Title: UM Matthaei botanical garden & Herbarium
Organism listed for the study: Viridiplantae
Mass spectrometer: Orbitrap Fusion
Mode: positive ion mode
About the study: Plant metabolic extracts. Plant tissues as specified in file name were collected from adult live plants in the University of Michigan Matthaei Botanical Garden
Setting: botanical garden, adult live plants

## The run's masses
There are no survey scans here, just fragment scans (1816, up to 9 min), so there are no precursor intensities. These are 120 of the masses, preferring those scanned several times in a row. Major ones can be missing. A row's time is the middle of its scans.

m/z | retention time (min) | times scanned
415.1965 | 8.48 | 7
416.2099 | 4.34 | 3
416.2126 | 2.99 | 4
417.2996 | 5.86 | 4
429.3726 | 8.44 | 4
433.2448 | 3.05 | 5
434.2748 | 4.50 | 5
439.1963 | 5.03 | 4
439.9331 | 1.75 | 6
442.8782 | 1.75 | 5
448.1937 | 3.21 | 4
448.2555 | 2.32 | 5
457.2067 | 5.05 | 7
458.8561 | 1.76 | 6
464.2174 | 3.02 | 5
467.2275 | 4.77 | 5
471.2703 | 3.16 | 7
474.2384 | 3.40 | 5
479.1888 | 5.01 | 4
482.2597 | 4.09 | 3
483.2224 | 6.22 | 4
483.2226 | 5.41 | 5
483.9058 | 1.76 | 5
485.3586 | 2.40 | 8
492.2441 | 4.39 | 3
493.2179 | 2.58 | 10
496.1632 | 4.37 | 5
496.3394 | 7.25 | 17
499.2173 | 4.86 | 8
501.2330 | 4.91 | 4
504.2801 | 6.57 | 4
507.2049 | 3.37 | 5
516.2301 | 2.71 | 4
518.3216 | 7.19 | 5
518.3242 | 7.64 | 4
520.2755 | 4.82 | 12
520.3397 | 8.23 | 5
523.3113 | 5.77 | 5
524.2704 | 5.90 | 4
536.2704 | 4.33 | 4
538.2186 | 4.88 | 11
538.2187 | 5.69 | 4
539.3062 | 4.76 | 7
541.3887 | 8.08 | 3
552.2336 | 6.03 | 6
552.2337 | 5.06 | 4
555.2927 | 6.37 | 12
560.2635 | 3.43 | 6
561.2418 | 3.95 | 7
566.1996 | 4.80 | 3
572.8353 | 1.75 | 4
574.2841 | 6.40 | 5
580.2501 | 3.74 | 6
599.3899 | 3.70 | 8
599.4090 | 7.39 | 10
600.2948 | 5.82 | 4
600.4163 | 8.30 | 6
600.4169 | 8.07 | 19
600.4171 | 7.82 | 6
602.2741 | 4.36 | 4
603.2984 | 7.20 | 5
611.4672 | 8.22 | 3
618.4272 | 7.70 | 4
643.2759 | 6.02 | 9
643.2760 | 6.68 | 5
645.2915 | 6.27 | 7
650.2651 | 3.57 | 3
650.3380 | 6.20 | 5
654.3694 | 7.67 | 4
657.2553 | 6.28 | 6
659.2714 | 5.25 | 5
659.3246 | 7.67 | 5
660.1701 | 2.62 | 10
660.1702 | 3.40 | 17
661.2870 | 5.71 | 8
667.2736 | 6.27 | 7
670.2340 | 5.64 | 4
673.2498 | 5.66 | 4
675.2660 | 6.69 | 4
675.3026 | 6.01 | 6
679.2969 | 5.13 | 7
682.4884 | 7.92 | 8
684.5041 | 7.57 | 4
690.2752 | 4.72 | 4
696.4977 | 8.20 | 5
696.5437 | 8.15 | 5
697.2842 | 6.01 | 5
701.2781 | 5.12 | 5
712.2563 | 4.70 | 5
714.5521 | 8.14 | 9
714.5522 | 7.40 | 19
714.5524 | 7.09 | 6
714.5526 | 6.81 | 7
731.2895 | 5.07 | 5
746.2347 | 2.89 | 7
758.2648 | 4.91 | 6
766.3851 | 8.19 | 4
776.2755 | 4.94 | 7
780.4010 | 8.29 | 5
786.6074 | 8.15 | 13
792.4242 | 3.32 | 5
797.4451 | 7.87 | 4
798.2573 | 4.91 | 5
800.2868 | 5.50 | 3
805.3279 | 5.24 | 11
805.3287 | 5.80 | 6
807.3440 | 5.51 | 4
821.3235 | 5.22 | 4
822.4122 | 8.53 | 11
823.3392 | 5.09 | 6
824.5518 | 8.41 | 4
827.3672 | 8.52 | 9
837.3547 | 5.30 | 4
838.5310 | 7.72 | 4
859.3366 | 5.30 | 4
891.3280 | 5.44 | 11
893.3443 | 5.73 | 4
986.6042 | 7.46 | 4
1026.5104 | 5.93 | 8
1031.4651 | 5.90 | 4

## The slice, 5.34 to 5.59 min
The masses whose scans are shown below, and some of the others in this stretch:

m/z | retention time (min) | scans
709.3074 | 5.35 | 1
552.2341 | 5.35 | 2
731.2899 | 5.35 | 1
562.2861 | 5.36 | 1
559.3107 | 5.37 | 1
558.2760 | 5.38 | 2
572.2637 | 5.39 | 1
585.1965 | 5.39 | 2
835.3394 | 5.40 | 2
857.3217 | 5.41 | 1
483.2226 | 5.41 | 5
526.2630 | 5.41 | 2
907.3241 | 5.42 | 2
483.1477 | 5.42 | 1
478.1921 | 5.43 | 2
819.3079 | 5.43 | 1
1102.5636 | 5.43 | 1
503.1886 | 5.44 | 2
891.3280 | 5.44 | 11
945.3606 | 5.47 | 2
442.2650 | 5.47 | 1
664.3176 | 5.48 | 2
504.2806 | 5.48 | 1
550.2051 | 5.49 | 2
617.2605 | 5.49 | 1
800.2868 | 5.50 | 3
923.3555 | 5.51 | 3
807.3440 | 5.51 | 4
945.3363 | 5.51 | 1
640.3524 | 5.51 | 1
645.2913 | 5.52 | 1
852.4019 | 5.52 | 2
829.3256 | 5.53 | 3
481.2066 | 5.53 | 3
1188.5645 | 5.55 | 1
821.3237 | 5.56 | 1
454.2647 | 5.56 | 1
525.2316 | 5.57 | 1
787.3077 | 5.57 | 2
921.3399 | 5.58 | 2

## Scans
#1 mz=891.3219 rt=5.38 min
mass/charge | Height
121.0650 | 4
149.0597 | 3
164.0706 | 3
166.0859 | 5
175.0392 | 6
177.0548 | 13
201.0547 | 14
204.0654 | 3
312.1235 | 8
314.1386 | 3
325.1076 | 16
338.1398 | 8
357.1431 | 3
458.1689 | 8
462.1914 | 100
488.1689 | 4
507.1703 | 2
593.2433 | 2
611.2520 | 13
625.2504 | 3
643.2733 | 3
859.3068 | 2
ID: Best ion formula, uncertain: C45H51N2O17+.
Fragment ions:
121.0650 C8H9O+
166.0859 C9H12NO2+
175.0392 C10H7O3+
177.0548 C10H9O3+
201.0547 C12H9O3+
312.1235 C18H18NO4+
325.1076 C19H17O5+
338.1398 C20H20NO4+
462.1914 C27H28NO6+
611.2520 C36H37NO8+•

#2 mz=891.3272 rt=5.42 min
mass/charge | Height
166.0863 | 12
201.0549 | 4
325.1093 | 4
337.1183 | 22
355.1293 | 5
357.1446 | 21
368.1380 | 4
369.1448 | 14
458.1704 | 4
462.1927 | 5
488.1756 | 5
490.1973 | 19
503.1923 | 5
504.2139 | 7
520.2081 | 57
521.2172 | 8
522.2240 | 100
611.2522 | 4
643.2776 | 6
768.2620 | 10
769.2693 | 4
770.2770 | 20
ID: Likely Ep-PxB-4, C=CC1=C(C)C(=Cc2[nH]c(C3c4[nH]c(Cc5[nH]c(C=O)c(C)c5CCOC5OC(COC(=O)CC(=O)O)C(O)C(O)C5O)c(C)c4C(=O)C3C(=O)OC)c(CCC(=O)O)c2C)NC1=O or a close isomer (C44H50N4O16, [M+H]+). This scan alone may not settle the call.
Fragment ions:
166.0863 C9H12NO2+
325.1093 C20H13N4O+
337.1183 C19H17N2O4+
355.1293 C19H19N2O5+
357.1446 C19H21N2O5+
369.1448 C20H21N2O5+
490.1973 C27H28N3O6+
504.2139 C28H30N3O6+
520.2081 C28H30N3O7+
522.2240 C28H32N3O7+
768.2620 C37H42N3O15+
770.2770 C37H44N3O15+

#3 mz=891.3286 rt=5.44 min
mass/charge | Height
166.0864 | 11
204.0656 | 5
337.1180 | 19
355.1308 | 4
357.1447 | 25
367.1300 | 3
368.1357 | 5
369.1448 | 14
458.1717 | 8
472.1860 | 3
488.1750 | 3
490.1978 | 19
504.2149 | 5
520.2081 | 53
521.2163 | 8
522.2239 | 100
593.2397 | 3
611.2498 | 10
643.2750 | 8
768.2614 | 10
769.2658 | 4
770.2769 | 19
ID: Likely Ep-PxB-4, C=CC1=C(C)C(=Cc2[nH]c(C3c4[nH]c(Cc5[nH]c(C=O)c(C)c5CCOC5OC(COC(=O)CC(=O)O)C(O)C(O)C5O)c(C)c4C(=O)C3C(=O)OC)c(CCC(=O)O)c2C)NC1=O or a close isomer (C44H50N4O16, [M+H]+). Class: Tetrapyrroles and derivatives. This scan alone may not settle the call.
Fragment ions:
166.0864 C9H12NO2+
204.0656 C11H10NO3+
337.1180 C19H17N2O4+
357.1447 C19H21N2O5+
368.1357 C17H22NO8+
369.1448 C20H21N2O5+
458.1717 C26H24N3O5+
490.1978 C27H28N3O6+
520.2081 C28H30N3O7+
522.2239 C28H32N3O7+
768.2614 C37H42N3O15+
770.2769 C37H44N3O15+

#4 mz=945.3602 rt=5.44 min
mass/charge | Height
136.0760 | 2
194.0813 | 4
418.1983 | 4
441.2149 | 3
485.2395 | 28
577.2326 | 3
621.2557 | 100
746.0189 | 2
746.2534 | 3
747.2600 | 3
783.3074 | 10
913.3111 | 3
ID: Neutral losses: C6H10O5 to 783.3074, C12H20O10 to 621.2557. No confident formula. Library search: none.

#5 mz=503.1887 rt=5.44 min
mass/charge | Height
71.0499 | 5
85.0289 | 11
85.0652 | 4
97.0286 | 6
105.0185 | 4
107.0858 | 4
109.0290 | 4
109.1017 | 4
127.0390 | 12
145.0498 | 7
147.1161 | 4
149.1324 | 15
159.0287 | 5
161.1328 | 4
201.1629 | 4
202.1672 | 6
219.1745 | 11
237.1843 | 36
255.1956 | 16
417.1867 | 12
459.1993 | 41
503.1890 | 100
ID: Ion C24H32NaO10+, likely [M+Na]+ of C24H32O10; structure open.
Fragment ions:
71.0499 C4H7O+
85.0289 C4H5O2+
85.0652 C5H9O+
97.0286 C5H5O2+
105.0185 C3H5O4+
107.0858 C8H11+
109.0290 C6H5O2+
109.1017 C8H13+
127.0390 C6H7O3+
145.0498 C6H9O4+
147.1161 C11H15+
149.1324 C11H17+
159.0287 C6H7O5+
161.1328 C12H17+
219.1745 C15H23O+
237.1843 C15H25O2+
255.1956 C15H27O3+
459.1993 C23H32NaO8+
503.1890 C24H32NaO10+ (precursor)

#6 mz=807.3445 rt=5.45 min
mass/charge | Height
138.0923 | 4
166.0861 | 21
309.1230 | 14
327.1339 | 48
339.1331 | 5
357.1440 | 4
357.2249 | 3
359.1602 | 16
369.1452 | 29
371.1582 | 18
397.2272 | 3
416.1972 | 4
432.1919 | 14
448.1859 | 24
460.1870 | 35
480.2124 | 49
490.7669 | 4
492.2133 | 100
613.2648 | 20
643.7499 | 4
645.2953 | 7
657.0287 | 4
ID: [M+H]+ of C41H50N4O13; a weak lead is C=CC1=C(C)C(Cc2[nH]c(C3c4[nH]c(Cc5[nH]c(C=O)c(C)c5CCOC5OC(CO)C(O)C(O)C5O)c(C)c4C(=O)C3C(=O)OC)c(CCC(=O)O)c2C)NC1=O or something close to it.
Fragment ions:
138.0923 C8H12NO+
166.0861 C9H12NO2+
309.1230 C18H17N2O3+
327.1339 C18H19N2O4+
357.1440 C19H21N2O5+
359.1602 C19H23N2O5+
369.1452 C20H21N2O5+
371.1582 C17H25NO8+•
416.1972 C25H26N3O3+
432.1919 C25H26N3O4+
448.1859 C25H26N3O5+
460.1870 C26H26N3O5+
480.2124 C26H30N3O6+
492.2133 C27H30N3O6+
645.2953 C40H41N2O6+

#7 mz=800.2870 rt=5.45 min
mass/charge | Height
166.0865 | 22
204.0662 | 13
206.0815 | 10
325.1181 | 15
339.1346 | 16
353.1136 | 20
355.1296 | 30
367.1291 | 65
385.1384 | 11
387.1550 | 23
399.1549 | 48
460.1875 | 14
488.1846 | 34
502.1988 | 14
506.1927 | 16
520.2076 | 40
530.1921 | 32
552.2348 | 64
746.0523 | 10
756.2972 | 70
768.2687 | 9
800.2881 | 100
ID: Neutral losses: CO2 to 756.2972. No confident formula. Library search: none.

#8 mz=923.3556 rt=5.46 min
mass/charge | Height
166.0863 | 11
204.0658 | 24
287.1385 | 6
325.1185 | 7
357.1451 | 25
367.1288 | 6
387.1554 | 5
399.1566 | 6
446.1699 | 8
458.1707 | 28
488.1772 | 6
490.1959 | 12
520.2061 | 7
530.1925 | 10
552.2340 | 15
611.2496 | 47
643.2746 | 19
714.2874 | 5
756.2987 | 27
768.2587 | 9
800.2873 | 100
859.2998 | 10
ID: Best ion formula, uncertain: C42H60NaO21+. This ion alone may not settle the call.
Fragment ions:
399.1566 C24H24NaO4+
458.1707 C26H27NaO6+•
490.1959 C27H31NaO7+•
552.2340 C29H37NaO9+•
611.2496 C33H39O11+

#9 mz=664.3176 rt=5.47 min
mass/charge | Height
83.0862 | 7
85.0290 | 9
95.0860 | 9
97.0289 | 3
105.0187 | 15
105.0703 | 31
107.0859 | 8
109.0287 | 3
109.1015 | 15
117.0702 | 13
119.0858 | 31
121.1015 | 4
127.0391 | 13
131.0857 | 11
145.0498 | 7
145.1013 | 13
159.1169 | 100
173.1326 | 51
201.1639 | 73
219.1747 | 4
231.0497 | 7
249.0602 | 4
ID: Ion C30H50NO15+, likely [M+NH4]+ of C30H46O15; structure open.
Fragment ions:
83.0862 C6H11+
85.0290 C4H5O2+
95.0860 C7H11+
105.0187 C3H5O4+
105.0703 C8H9+
107.0859 C8H11+
109.1015 C8H13+
117.0702 C9H9+
119.0858 C9H11+
121.1015 C9H13+
127.0391 C6H7O3+
131.0857 C10H11+
145.0498 C6H9O4+
145.1013 C11H13+
159.1169 C12H15+
173.1326 C13H17+
201.1639 C15H21+
231.0497 C9H11O7+

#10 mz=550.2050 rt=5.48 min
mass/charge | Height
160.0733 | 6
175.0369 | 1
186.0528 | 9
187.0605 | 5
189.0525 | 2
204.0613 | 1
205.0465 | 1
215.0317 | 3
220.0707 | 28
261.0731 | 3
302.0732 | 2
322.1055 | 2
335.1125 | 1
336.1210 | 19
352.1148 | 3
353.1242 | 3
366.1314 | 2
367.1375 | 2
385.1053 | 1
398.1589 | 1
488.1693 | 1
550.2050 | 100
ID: Ion C28H33NNaO9+, likely [M+Na]+ of C28H33NO9; structure open.
Fragment ions:
160.0733 C8H11NNaO+
186.0528 C9H9NNaO2+
187.0605 C8H11O5+
189.0525 C9H10NaO3+
205.0465 C9H10NaO4+
215.0317 C10H8NaO4+
220.0707 C10H13NaO4+•
261.0731 C12H14NaO5+
322.1055 C17H17NNaO4+
335.1125 C17H19O7+
336.1210 C18H19NNaO4+
352.1148 C18H19NNaO5+
353.1242 C17H21O8+
366.1314 C19H21NNaO5+
367.1375 C16H24NaO8+
385.1053 C22H18NaO5+
550.2050 C28H33NNaO9+ (precursor)

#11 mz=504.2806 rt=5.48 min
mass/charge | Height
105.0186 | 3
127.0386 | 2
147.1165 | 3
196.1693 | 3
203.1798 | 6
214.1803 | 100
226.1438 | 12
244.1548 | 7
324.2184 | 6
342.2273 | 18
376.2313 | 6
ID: Best ion formula, uncertain: C24H42NO10+.
Fragment ions:
203.1798 C15H23+
214.1803 C12H24NO2+
226.1438 C12H20NO3+
244.1548 C12H22NO4+
324.2184 C18H30NO4+
342.2273 C18H32NO5+

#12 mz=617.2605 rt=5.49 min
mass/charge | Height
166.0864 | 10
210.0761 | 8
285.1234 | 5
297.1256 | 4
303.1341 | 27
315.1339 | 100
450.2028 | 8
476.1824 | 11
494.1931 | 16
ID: Ion C33H37N4O8+, likely [M+H]+ of C33H36N4O8; structure open.
Fragment ions:
166.0864 C9H12NO2+
210.0761 C10H12NO4+
285.1234 C16H17N2O3+
303.1341 C16H19N2O4+
315.1339 C17H19N2O4+
450.2028 C25H28N3O5+
476.1824 C26H26N3O6+
494.1931 C26H28N3O7+

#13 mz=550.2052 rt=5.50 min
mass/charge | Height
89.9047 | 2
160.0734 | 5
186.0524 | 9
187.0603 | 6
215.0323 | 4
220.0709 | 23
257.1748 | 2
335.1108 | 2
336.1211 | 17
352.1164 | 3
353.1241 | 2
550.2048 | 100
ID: Ion C28H33NNaO9+, likely [M+Na]+ of C28H33NO9; structure open.
Fragment ions:
160.0734 C8H11NNaO+
186.0524 C9H9NNaO2+
187.0603 C8H11O5+
215.0323 C10H8NaO4+
220.0709 C10H13NaO4+•
257.1748 C14H25O4+
335.1108 C15H20NaO7+
336.1211 C18H19NNaO4+
352.1164 C18H19NNaO5+
353.1241 C17H21O8+
550.2048 C28H33NNaO9+ (precursor)

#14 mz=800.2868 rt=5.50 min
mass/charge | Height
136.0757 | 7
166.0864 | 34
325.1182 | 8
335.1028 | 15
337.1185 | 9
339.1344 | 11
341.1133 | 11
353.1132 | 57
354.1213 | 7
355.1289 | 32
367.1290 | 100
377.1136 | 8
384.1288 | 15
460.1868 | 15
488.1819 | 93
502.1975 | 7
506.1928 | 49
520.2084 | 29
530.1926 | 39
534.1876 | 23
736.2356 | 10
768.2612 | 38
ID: Neutral losses: CH4O to 768.2612. Small ions: 136.0757 C8H10NO+. No confident formula. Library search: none.

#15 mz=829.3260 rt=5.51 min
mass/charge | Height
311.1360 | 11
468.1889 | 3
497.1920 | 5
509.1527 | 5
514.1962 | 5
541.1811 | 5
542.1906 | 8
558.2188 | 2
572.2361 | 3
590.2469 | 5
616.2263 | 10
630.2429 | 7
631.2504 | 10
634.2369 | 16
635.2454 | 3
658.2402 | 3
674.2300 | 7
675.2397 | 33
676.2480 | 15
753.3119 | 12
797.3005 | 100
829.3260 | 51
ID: Comes out with scan 6, and together they fit one molecule, C41H50N4O13, as [M+H]+ there and [M+Na]+ here. [M+Na]+ of C41H50N4O13; a weak lead is C=CC1=C(C)C(Cc2[nH]c(C3c4[nH]c(Cc5[nH]c(C=O)c(C)c5CCOC5OC(CO)C(O)C(O)C5O)c(C)c4C(=O)C3C(=O)OC)c(CCC(=O)O)c2C)NC1=O or something close to it. This scan alone may not settle the call.
Fragment ions:
497.1920 C26H29N2O8+
542.1906 C28H29N3NaO7+
590.2469 C30H37N3NaO8+
616.2263 C31H35N3NaO9+
630.2429 C32H37N3NaO9+
634.2369 C31H37N3NaO10+
676.2480 C33H39N3NaO11+
797.3005 C40H46N4NaO12+
829.3260 C41H50N4NaO13+ (precursor)
Chance of each structure for C41H50N4O13 [M+Na]+:
C=CC1=C(C)C(Cc2[nH]c(C3c4[nH]c(Cc5[nH]c(C=O)c(C)c5CCOC5OC(CO)C(O)C(O)C5O)c(C)c4C(=O)C3C(=O)OC)c(CCC(=O)O)c2C)NC1=O, p=35%
something else, p=65%

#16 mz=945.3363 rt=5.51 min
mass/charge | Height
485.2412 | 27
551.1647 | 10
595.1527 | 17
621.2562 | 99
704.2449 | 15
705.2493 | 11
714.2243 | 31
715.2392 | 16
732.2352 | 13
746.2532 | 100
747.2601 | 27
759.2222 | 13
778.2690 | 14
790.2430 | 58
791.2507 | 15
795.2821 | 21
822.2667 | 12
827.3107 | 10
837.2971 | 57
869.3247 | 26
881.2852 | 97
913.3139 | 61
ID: Best ion formula, uncertain: C44H58NaO21+. This ion alone may not settle the call.
Fragment ions:
595.1527 C23H31O18+
704.2449 C36H41NaO13+•
714.2243 C28H42O21+•
795.2821 C39H48NaO16+
869.3247 C44H53O18+
913.3139 C43H54NaO20+

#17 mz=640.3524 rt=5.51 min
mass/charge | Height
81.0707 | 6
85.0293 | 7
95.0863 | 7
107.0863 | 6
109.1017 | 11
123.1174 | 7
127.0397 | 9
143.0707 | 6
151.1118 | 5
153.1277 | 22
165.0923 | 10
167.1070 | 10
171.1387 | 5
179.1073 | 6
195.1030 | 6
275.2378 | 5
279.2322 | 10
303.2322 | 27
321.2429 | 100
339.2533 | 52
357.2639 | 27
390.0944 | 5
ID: Small ions: 171.1387 C10H19O2+, 167.1070 C10H15O2+, 153.1277 C10H17O+, 151.1118 C10H15O+, 143.0707 C7H11O3+, 127.0397 C6H7O3+, 123.1174 C9H15+, 109.1017 C8H13+. No confident formula. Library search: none.

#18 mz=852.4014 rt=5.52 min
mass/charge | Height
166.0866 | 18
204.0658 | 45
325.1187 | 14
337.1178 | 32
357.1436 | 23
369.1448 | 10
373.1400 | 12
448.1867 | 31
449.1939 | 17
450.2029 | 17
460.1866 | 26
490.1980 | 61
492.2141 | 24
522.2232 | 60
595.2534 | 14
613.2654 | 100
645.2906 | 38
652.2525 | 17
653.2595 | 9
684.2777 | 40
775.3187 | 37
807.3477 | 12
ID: Small ions: 166.0866 C9H12NO2+. No confident formula. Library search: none.

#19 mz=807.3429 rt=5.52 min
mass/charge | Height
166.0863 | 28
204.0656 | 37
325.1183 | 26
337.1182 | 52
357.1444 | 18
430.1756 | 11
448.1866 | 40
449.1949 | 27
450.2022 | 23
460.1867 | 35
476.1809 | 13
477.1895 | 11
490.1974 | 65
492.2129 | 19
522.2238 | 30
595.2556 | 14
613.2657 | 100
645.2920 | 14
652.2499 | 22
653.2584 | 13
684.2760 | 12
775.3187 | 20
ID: Ion C41H51N4O13+, likely [M+H]+ of C41H50N4O13; structure open.
Fragment ions:
166.0863 C9H12NO2+
204.0656 C11H10NO3+
325.1183 C18H17N2O4+
337.1182 C19H17N2O4+
357.1444 C19H21N2O5+
430.1756 C25H24N3O4+
448.1866 C25H26N3O5+
450.2022 C25H28N3O5+
460.1867 C26H26N3O5+
476.1809 C26H26N3O6+
477.1895 C26H27N3O6+•
490.1974 C27H28N3O6+
492.2129 C27H30N3O6+
522.2238 C28H32N3O7+
652.2499 C33H38N3O11+
684.2760 C34H42N3O12+
775.3187 C40H47N4O12+
Chance of each structure for C41H50N4O13 [M+H]+:
C=CC1=C(C)C(Cc2[nH]c(C3c4[nH]c(Cc5[nH]c(C=O)c(C)c5CCOC5OC(CO)C(O)C(O)C5O)c(C)c4C(=O)C3C(=O)OC)c(CCC(=O)O)c2C)NC1=O, p=48%
something else, p=52%

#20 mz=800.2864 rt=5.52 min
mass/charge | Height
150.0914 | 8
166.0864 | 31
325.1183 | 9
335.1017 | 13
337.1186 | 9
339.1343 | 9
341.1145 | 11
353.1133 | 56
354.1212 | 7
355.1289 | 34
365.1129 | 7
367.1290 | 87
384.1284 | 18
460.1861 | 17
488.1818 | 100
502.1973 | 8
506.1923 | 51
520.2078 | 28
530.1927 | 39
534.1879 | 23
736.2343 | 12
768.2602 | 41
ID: Neutral losses: CH4O to 768.2602. Small ions: 150.0914 C9H12NO+. No confident formula. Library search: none.

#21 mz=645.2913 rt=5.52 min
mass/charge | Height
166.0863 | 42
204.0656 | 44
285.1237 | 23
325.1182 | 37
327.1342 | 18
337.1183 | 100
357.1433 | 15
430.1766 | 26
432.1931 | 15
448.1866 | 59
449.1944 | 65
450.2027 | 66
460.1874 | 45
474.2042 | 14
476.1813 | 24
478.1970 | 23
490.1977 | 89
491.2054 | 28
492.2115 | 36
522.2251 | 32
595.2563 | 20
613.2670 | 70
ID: Ion C35H41N4O8+, likely [M+H]+ of C35H40N4O8; structure open.
Fragment ions:
166.0863 C9H12NO2+
204.0656 C11H10NO3+
285.1237 C16H17N2O3+
325.1182 C18H17N2O4+
327.1342 C18H19N2O4+
337.1183 C19H17N2O4+
357.1433 C16H23NO8+•
430.1766 C25H24N3O4+
432.1931 C25H26N3O4+
448.1866 C25H26N3O5+
449.1944 C25H27N3O5+•
450.2027 C25H28N3O5+
460.1874 C26H26N3O5+
476.1813 C26H26N3O6+
478.1970 C26H28N3O6+
490.1977 C27H28N3O6+
522.2251 C28H32N3O7+
595.2563 C34H35N4O6+
613.2670 C34H37N4O7+

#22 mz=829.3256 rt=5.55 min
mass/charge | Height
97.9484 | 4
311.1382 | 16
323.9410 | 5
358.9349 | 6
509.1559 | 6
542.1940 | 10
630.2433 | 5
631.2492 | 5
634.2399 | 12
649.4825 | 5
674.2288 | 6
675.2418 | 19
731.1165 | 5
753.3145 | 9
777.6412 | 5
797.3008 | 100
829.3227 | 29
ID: Appears at about the same time as scan 6, and together they fit one molecule, C41H50N4O13, as [M+H]+ there and [M+Na]+ here. That would make the ion C41H50N4NaO13+.
Fragment ions:
675.2418 C35H40NaO12+
753.3145 C41H45N4O10+
797.3008 C40H46N4NaO12+
829.3227 C41H50N4NaO13+ (precursor)
Chance of each structure for C41H50N4O13 [M+Na]+:
C=CC1=C(C)C(Cc2[nH]c(C3c4[nH]c(Cc5[nH]c(C=O)c(C)c5CCOC5OC(CO)C(O)C(O)C5O)c(C)c4C(=O)C3C(=O)OC)c(CCC(=O)O)c2C)NC1=O, p=44%
something else, p=56%

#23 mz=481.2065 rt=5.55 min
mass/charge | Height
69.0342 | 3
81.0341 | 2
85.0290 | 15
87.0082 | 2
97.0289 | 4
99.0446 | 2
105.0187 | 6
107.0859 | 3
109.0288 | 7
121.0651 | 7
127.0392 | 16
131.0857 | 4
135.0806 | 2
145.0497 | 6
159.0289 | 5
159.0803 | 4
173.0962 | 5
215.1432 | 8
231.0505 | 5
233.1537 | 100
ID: The ion is C24H33O10+. Class: Prenol lipids.
Fragment ions:
85.0290 C4H5O2+
105.0187 C3H5O4+
109.0288 C6H5O2+
121.0651 C8H9O+
127.0392 C6H7O3+
131.0857 C10H11+
145.0497 C6H9O4+
159.0289 C6H7O5+
159.0803 C11H11O+
173.0962 C12H13O+
215.1432 C15H19O+
231.0505 C9H11O7+
233.1537 C15H21O2+

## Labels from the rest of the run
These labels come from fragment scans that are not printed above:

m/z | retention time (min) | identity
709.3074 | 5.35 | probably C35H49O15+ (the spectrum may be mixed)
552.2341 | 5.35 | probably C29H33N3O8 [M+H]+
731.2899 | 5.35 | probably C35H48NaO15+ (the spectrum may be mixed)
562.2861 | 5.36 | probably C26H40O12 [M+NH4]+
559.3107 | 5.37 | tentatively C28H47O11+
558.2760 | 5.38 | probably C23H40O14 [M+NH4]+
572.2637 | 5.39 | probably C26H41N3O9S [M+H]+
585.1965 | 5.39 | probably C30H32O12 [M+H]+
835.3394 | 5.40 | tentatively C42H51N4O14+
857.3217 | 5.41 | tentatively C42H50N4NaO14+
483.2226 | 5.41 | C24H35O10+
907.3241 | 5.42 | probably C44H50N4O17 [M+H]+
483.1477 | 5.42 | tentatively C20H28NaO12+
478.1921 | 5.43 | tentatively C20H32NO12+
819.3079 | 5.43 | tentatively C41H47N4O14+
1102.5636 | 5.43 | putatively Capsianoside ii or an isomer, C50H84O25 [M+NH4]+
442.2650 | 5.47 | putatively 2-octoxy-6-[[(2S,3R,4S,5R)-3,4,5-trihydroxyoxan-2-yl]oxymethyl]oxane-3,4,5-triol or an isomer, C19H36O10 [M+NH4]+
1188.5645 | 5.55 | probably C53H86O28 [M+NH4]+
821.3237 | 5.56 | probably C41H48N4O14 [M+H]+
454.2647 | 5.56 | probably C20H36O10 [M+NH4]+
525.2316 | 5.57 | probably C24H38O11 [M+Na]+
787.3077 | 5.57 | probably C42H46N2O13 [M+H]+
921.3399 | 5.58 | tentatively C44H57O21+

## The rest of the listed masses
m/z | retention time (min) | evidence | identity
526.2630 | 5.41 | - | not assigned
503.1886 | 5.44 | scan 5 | probably C24H32O10 [M+Na]+
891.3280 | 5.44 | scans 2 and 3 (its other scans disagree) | likely Ep-PxB-4 or an isomer, C44H50N4O16 [M+H]+
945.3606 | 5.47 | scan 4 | not assigned
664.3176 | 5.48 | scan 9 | probably C30H46O15 [M+NH4]+
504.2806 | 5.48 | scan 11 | tentatively C24H42NO10+
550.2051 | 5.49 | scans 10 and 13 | probably C28H33NO9 [M+Na]+
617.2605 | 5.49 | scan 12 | probably C33H36N4O8 [M+H]+
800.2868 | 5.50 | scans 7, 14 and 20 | not assigned
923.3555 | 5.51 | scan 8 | tentatively C42H60NaO21+
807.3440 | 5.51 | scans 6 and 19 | tentatively C=CC1=C(C)C(Cc2[nH]c(C3c4[nH]c(Cc5[nH]c(C=O)c(C)c5CCOC5OC(CO)C(O)C(O)C5O)c(C)c4C(=O)C3C(=O)OC)c(CCC(=O)O)c2C)NC1=O or an isomer, C41H50N4O13 [M+H]+
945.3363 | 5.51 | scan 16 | tentatively C44H58NaO21+
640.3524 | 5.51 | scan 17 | not assigned
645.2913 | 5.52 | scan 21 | probably C35H40N4O8 [M+H]+
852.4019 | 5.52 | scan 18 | not assigned
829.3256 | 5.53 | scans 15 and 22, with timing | probably [M+Na]+ of the molecule that gives 807.3440 (C41H50N4O13)
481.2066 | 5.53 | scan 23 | C24H33O10+

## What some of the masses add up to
- At 5.51 min, 2 masses probably come from one molecule, tentatively C=CC1=C(C)C(Cc2[nH]c(C3c4[nH]c(Cc5[nH]c(C=O)c(C)c5CCOC5OC(CO)C(O)C(O)C5O)c(C)c4C(=O)C3C(=O)OC)c(CCC(=O)O)c2C)NC1=O or an isomer (C41H50N4O13): 807.3440 [M+H]+ and 829.3256 [M+Na]+.